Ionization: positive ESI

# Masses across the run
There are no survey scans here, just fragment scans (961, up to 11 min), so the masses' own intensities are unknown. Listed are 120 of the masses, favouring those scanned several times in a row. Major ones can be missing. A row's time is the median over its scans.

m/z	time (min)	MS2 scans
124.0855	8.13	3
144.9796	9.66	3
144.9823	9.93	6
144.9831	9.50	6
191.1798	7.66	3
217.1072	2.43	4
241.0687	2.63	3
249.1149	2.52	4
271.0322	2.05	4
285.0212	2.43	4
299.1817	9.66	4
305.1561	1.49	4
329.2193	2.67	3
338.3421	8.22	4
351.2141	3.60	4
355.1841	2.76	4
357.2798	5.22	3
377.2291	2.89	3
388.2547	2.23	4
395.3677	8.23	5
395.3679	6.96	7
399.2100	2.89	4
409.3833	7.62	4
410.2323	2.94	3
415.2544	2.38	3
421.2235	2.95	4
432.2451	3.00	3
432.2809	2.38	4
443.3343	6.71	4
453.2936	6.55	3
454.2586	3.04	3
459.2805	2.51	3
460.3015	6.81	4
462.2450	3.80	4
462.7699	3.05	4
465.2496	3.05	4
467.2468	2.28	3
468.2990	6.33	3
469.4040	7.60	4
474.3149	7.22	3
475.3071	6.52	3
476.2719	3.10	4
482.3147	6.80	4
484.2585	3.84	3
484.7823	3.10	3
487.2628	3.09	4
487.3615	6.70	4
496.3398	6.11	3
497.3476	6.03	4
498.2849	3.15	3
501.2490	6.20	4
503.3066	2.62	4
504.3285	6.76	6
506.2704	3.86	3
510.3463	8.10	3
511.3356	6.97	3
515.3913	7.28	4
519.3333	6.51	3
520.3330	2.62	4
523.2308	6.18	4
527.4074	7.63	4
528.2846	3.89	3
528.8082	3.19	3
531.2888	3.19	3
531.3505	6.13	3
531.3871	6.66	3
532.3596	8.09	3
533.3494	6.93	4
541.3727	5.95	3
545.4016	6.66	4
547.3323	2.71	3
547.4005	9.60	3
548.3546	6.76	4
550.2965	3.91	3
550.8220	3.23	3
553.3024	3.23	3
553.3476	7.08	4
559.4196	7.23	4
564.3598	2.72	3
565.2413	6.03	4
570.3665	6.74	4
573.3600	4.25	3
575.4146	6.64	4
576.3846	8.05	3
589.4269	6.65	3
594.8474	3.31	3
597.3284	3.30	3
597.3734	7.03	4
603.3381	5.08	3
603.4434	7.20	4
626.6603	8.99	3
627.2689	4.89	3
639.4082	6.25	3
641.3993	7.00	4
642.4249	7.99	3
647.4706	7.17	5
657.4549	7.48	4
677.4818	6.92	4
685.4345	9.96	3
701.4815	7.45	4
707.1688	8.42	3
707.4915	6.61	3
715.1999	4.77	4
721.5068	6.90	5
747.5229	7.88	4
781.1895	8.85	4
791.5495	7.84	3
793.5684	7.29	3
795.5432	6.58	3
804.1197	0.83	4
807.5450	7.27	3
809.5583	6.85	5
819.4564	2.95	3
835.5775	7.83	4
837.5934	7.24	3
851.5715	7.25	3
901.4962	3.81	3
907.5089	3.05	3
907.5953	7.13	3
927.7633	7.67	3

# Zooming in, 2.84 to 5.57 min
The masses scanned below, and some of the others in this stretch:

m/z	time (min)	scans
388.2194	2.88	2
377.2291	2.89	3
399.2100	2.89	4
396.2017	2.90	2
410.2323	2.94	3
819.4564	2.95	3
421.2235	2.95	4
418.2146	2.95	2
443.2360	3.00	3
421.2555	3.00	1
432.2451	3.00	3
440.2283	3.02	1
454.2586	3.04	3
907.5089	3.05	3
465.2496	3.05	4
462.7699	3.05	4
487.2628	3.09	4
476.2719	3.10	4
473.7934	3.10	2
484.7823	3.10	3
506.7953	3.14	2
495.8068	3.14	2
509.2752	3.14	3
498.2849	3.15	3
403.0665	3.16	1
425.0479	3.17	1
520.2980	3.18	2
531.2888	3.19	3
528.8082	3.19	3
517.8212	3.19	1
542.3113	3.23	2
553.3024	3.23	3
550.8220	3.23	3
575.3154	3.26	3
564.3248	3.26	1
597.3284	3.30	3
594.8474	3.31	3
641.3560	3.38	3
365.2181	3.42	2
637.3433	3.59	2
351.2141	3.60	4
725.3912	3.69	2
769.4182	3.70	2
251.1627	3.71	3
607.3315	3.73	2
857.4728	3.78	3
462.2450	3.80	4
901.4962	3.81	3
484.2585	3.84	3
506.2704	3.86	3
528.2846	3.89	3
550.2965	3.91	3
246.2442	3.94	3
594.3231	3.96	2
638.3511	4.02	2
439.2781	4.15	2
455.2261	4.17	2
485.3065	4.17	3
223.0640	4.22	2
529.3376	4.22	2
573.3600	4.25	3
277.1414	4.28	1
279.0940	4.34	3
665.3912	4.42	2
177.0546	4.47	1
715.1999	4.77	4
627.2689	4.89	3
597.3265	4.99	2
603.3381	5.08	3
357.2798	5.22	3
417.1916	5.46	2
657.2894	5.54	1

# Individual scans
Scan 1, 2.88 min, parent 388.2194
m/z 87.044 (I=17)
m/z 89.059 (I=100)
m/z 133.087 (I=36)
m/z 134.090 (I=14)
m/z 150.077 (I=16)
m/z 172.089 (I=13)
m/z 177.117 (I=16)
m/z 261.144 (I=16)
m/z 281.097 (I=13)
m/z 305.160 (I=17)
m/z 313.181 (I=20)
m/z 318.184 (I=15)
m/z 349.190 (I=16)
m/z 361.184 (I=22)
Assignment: Small ions: 89.059 C4H9O2+, 87.044 C4H7O2+. Often a marker: 89.059 (polyethylene glycol unit); isomers are possible.

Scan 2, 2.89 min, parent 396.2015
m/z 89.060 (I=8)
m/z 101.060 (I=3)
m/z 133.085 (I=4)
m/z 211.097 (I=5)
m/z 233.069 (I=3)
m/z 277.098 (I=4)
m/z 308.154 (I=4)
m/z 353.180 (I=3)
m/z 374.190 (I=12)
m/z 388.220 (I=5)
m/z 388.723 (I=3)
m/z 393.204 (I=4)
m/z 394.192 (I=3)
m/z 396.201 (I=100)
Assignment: Small ions: 101.060 C5H9O2+, 89.060 C4H9O2+. Often a marker: 89.060 (polyethylene glycol unit); isomers are possible.

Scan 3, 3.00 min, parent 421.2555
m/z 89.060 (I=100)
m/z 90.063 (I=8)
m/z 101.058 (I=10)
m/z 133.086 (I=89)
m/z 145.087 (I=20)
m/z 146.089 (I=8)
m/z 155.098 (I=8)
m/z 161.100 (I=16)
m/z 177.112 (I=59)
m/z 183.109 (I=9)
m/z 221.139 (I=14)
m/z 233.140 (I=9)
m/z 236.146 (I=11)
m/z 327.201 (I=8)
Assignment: Small ions: 133.086 C6H13O3+, 89.060 C4H9O2+. Often a marker: 133.086 (polyethylene glycol unit), 89.060 (polyethylene glycol unit); isomers are possible.

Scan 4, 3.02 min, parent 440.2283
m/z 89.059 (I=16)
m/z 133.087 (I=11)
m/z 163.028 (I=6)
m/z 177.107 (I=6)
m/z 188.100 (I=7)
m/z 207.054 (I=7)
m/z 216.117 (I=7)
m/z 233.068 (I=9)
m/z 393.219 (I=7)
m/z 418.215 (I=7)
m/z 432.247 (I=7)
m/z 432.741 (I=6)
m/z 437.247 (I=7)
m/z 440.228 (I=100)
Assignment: Ion formula probably C22H34NO8+. A better scan would help confirm this.

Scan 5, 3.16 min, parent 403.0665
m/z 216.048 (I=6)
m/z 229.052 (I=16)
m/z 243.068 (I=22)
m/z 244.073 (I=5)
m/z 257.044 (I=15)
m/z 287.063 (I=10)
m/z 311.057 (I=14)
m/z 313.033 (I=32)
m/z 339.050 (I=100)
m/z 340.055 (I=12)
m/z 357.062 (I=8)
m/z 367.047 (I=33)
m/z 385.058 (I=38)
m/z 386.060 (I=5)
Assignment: Likely Constictic acid, COc1cc(C)c2c(c1C=O)Oc1c(c(CO)c(O)c3c1C(O)OC3=O)OC2=O or a close isomer (C19H14O10, [M+H]+).
Assigned peaks:
  m/z 257.044 C14H9O5+
  m/z 313.033 C16H9O7+ (C3H6O3 lost)
  m/z 339.050 C18H11O7+ (CH2O2 + H2O lost)
Possible structures for C19H14O10 [M+H]+ (probability):
  Constictic acid, COc1cc(C)c2c(c1C=O)Oc1c(c(CO)c(O)c3c1C(O)OC3=O)OC2=O 43%
  not listed 57%

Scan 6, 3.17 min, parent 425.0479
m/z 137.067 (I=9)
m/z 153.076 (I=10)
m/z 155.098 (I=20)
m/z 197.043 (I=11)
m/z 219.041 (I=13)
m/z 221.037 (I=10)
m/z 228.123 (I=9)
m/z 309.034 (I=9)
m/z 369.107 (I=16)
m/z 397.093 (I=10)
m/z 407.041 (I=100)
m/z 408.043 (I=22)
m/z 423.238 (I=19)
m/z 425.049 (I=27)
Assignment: Comes out with scan 5, and together they fit one molecule, C19H14O10, as [M+H]+ there and [M+Na]+ here. The ion is then C19H14NaO10+.

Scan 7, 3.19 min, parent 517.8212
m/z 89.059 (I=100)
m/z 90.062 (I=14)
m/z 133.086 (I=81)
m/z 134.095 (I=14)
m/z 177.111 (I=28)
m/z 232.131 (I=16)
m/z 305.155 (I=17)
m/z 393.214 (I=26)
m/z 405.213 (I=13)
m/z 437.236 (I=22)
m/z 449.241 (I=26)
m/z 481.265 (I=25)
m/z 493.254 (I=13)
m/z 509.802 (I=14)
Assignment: Small ions: 133.086 C6H13O3+, 89.059 C4H9O2+. Often a marker: 133.086 (polyethylene glycol unit), 89.059 (polyethylene glycol unit); isomers are possible.

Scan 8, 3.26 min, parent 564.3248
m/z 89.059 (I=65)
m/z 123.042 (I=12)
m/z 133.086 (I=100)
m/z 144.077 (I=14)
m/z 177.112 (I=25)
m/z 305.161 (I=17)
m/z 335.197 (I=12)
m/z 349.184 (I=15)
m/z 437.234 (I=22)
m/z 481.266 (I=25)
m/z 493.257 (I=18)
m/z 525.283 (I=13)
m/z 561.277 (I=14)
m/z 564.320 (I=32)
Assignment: Small ions: 133.086 C6H13O3+, 89.059 C4H9O2+. Often a marker: 133.086 (polyethylene glycol unit), 89.059 (polyethylene glycol unit); isomers are possible.

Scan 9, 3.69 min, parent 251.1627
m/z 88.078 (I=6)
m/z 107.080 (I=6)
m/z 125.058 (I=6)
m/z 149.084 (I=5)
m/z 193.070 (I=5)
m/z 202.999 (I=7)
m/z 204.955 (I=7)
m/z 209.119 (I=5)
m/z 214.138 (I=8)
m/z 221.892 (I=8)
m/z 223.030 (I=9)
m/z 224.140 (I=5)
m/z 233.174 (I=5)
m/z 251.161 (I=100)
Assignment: Ion formula probably C13H24NaO3+. A better scan would help confirm this.

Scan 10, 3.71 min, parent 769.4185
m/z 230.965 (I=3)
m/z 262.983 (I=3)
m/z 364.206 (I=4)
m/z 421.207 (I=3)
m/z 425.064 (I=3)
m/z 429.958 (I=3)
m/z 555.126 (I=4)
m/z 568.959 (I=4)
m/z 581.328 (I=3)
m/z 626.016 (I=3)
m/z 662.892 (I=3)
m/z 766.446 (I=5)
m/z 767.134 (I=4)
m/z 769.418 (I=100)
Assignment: Ion formula probably C34H66NaO17+. Another ion of the same compound would help confirm this.

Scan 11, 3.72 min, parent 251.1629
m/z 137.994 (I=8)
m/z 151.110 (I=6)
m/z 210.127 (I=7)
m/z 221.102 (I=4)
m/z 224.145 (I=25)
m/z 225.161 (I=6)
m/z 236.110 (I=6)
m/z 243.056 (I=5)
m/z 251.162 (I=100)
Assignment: Ion formula probably C13H24NaO3+. A better scan would help confirm this.

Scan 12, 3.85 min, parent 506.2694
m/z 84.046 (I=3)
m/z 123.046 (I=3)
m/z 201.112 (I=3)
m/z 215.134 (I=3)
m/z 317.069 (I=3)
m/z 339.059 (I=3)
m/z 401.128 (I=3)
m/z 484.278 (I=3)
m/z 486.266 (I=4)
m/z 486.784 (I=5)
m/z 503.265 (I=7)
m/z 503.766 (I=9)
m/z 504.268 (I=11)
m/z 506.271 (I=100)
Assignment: Ion formula probably C25H41NNaO8+. Another ion of the same compound would help confirm this.

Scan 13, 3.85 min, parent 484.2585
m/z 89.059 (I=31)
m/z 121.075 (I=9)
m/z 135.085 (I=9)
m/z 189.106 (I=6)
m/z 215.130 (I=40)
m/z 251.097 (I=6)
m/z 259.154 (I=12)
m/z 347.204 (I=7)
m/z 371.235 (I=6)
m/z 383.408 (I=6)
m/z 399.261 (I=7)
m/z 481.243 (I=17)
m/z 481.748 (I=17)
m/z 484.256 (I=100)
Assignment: Small ions: 121.075 C7H9N2+, 89.059 C4H9O2+. Often a marker: 89.059 (polyethylene glycol unit); isomers are possible.

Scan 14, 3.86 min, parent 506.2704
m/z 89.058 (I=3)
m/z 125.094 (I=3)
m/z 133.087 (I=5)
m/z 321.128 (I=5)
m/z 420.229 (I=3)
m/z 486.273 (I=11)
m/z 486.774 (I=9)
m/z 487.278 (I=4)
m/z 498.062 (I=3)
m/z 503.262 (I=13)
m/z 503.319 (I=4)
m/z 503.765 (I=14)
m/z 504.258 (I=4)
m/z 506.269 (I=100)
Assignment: Ion formula probably C25H41NNaO8+. Another ion of the same compound would help confirm this.

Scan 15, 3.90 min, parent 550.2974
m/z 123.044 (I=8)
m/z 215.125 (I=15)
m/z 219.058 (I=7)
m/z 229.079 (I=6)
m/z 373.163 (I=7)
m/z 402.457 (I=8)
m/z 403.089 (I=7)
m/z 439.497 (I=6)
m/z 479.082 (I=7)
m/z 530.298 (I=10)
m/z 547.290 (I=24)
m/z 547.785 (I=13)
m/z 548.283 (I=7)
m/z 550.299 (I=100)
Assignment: Small ions: 123.044 C7H7O2+.

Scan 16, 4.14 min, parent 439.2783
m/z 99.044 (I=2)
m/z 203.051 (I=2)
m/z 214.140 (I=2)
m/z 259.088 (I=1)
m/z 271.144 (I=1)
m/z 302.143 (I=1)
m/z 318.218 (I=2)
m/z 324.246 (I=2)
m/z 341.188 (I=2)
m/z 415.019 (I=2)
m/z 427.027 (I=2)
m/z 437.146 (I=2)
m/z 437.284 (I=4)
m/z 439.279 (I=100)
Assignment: Small ions: 99.044 C5H7O2+.

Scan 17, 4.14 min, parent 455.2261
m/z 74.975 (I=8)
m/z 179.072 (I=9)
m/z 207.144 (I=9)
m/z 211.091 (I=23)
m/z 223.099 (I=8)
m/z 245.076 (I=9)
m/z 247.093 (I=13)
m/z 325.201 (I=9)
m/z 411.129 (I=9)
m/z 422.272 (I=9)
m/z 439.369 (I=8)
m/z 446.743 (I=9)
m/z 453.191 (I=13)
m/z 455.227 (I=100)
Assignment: Ion formula probably C21H36NaO9+. A better scan would help confirm this.

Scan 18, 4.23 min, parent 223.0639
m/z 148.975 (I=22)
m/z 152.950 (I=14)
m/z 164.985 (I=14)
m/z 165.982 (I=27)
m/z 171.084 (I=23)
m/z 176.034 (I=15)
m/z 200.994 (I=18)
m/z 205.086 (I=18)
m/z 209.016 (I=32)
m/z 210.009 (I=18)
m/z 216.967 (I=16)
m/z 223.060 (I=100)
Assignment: Likely siloxane background ion. A better scan would help confirm this.

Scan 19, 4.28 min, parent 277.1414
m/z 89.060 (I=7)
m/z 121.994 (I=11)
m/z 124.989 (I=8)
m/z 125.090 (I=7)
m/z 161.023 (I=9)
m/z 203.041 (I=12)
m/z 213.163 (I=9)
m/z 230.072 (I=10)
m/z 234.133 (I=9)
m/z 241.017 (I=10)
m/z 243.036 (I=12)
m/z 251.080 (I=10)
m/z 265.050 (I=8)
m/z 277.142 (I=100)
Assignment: Ion formula probably C14H22NaO4+. Another ion of the same compound would help confirm this.

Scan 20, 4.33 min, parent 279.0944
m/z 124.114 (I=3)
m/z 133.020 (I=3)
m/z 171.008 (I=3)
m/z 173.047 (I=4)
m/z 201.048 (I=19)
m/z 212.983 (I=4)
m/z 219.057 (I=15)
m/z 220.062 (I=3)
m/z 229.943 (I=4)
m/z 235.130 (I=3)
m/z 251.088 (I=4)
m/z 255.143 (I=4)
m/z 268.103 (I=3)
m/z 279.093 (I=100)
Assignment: Ion formula probably C18H16OP+.

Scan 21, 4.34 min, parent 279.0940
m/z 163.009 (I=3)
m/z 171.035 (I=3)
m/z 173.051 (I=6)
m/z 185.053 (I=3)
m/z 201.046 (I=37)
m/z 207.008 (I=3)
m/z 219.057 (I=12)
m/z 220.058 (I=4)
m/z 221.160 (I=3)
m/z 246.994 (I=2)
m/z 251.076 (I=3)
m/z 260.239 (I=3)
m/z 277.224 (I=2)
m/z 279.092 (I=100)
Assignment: [M+H]+ of C18H15OP; best candidate, uncertain: Triphenylphosphine oxide, O=P(c1ccccc1)(c1ccccc1)c1ccccc1. Likely class: Benzene and substituted derivatives.
Assigned peaks:
  m/z 201.046 C12H10OP+ (C6H6 lost)
  m/z 279.092 precursor
Possible structures for C18H15OP [M+H]+ (probability):
  Triphenylphosphine oxide, O=P(c1ccccc1)(c1ccccc1)c1ccccc1 58%
  not listed 42%

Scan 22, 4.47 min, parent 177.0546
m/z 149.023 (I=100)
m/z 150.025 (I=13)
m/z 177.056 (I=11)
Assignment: Composition C10H9O3+; not identified further. A better scan would help confirm this.
Assigned peaks:
  m/z 149.023 C8H5O3+ (C2H4 lost)
  m/z 177.056 precursor
Possible structures for C10H10O4 [M+H-H2O]+ (probability):
  Monoethyl phthalate, CCOC(=O)c1ccccc1C(=O)O 32%
  not listed 68%

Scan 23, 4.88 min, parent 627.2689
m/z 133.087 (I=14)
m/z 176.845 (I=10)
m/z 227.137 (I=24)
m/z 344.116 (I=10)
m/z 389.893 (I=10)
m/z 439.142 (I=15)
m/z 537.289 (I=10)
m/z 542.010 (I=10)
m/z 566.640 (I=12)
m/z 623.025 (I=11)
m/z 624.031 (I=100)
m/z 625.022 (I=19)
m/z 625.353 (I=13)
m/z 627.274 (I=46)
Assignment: Ion formula probably C36H39N2O8+. Another ion of the same compound would help confirm this. Much of the strong signal is not assigned to this ion.

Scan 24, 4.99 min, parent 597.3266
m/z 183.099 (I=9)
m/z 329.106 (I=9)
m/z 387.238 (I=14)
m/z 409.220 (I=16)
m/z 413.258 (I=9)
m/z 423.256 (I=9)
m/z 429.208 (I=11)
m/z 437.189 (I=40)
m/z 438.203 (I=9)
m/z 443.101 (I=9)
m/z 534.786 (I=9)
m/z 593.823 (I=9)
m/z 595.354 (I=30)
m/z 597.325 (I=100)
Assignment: Ion formula probably C29H50NaO11+. A better scan would help confirm this.

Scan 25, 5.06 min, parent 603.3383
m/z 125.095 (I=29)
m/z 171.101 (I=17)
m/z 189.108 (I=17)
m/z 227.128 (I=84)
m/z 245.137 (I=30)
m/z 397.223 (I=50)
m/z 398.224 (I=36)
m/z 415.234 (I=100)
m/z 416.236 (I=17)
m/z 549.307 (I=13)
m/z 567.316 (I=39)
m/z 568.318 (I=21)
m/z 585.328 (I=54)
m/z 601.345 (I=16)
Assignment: Composition C30H51O12+; not identified further.

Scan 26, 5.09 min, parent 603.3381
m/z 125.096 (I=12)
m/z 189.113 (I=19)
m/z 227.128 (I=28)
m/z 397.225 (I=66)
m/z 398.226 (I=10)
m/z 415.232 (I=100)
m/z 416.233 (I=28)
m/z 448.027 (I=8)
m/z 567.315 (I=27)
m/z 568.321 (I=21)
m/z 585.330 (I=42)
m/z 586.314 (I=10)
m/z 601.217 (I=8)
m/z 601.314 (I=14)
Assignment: Ion formula probably C30H51O12+. Another ion of the same compound would help confirm this.
Assigned peaks:
  m/z 125.096 C8H13O+
  m/z 227.128 C12H19O4+
  m/z 415.232 C21H35O8+
  m/z 567.315 C30H47O10+ (2 H2O lost)
  m/z 568.321 C30H48O10+•

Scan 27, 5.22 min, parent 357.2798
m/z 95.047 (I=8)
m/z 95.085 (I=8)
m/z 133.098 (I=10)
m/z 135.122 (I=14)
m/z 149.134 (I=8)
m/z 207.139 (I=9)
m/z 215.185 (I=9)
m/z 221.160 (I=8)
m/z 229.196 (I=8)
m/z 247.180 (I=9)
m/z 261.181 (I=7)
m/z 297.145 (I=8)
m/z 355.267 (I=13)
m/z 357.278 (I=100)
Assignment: Ion formula probably C24H37O2+. A better scan would help confirm this.

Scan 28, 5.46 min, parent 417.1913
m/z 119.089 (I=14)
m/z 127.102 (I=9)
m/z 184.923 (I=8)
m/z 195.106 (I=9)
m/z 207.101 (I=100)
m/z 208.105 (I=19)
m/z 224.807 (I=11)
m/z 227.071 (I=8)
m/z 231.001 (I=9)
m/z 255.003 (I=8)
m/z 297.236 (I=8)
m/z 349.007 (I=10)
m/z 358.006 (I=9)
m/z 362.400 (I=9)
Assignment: Composition C23H29O7+; not identified further.
Assigned peaks:
  m/z 207.101 C12H15O3+

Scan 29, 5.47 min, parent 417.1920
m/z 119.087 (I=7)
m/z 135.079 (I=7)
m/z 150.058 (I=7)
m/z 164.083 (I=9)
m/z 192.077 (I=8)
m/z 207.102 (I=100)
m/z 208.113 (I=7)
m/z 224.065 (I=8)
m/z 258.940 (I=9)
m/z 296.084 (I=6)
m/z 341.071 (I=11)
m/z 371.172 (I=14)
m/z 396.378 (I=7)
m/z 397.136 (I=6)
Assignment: Ion formula probably C23H29O7+. A better scan would help confirm this.

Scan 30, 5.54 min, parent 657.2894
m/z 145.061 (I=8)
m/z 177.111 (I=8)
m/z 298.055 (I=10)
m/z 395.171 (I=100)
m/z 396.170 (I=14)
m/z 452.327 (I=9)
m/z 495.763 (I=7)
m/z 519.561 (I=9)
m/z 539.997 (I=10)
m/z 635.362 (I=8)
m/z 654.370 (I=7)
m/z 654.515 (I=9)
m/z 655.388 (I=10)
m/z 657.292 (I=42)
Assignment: Small ions: 145.061 C5H9N2O3+.

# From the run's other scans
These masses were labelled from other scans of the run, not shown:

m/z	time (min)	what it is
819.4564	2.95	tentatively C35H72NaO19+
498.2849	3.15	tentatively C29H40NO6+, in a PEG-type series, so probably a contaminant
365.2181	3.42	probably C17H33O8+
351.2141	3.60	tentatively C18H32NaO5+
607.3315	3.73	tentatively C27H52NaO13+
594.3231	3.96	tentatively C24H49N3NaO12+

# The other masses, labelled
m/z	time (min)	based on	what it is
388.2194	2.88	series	probably a PEG-type polymer or detergent, one of a series with steps of C2H4O
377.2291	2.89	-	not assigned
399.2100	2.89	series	probably a PEG-type polymer or detergent, one of a series with steps of C2H4O
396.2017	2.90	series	probably a PEG-type polymer or detergent, one of a series with steps of C2H4O
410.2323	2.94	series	probably a PEG-type polymer or detergent, one of a series with steps of C2H4O
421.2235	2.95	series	probably a PEG-type polymer or detergent, one of a series with steps of C2H4O
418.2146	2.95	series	probably a PEG-type polymer or detergent, one of a series with steps of C2H4O
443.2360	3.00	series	probably a PEG-type polymer or detergent, one of a series with steps of C2H4O
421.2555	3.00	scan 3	not assigned
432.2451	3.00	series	probably a PEG-type polymer or detergent, one of a series with steps of C2H4O
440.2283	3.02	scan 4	tentatively C22H34NO8+, in a PEG-type series, so probably a contaminant
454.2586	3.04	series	probably a PEG-type polymer or detergent, one of a series with steps of C2H4O
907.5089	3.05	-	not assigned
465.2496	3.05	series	probably a PEG-type polymer or detergent, one of a series with steps of C2H4O
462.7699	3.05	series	probably a PEG-type polymer or detergent, one of a series with steps of C2H4O
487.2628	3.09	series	probably a PEG-type polymer or detergent, one of a series with steps of C2H4O
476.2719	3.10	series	probably a PEG-type polymer or detergent, one of a series with steps of C2H4O
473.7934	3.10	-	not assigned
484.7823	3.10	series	probably a PEG-type polymer or detergent, one of a series with steps of C2H4O
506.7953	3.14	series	probably a PEG-type polymer or detergent, one of a series with steps of C2H4O
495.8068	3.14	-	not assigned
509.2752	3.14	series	probably a PEG-type polymer or detergent, one of a series with steps of C2H4O
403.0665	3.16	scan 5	likely Constictic acid or an isomer, C19H14O10 [M+H]+
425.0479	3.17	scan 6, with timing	probably [M+Na]+ of the molecule that gives 403.0665 (likely Constictic acid or an isomer)
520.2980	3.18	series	probably a PEG-type polymer or detergent, one of a series with steps of C2H4O
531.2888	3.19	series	probably a PEG-type polymer or detergent, one of a series with steps of C2H4O
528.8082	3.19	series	probably a PEG-type polymer or detergent, one of a series with steps of C2H4O
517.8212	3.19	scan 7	not assigned
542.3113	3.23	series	probably a PEG-type polymer or detergent, one of a series with steps of C2H4O
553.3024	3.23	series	probably a PEG-type polymer or detergent, one of a series with steps of C2H4O
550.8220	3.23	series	probably a PEG-type polymer or detergent, one of a series with steps of C2H4O
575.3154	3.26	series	probably a PEG-type polymer or detergent, one of a series with steps of C2H4O
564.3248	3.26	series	probably a PEG-type polymer or detergent, one of a series with steps of C2H4O
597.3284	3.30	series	probably a PEG-type polymer or detergent, one of a series with steps of C2H4O
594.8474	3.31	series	probably a PEG-type polymer or detergent, one of a series with steps of C2H4O
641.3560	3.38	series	probably a PEG-type polymer or detergent, one of a series with steps of C2H4O
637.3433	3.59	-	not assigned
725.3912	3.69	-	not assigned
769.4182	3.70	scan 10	tentatively C34H66NaO17+
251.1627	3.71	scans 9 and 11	tentatively C13H24NaO3+
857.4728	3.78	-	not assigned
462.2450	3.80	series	probably a PEG-type polymer or detergent, one of a series with steps of C2H4O
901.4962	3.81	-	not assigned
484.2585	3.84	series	probably a PEG-type polymer or detergent, one of a series with steps of C2H4O
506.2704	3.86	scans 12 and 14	tentatively C25H41NNaO8+, in a PEG-type series, so probably a contaminant
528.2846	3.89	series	probably a PEG-type polymer or detergent, one of a series with steps of C2H4O
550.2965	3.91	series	probably a PEG-type polymer or detergent, one of a series with steps of C2H4O
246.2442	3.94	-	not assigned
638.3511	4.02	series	probably a PEG-type polymer or detergent, one of a series with steps of C2H4O
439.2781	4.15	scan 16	not assigned
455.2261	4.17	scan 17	tentatively C21H36NaO9+
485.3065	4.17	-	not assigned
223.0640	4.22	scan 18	probably a siloxane background ion
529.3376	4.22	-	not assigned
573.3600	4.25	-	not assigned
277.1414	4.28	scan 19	tentatively C14H22NaO4+
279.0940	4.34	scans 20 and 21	tentatively Triphenylphosphine oxide, C18H15OP [M+H]+, usually a lab contaminant
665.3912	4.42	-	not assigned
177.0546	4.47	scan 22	probably C10H9O3+
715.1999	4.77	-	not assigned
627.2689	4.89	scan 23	tentatively C36H39N2O8+ (the spectrum may be mixed)
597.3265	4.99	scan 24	tentatively C29H50NaO11+
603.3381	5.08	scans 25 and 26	probably C30H51O12+
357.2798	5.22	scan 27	tentatively C24H37O2+
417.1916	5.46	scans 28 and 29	C23H29O7+
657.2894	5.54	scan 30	not assigned

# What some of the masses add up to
- At 3.16 min, 2 masses probably come from one molecule, likely Constictic acid or an isomer (C19H14O10): 403.0665 [M+H]+ and 425.0479 [M+Na]+.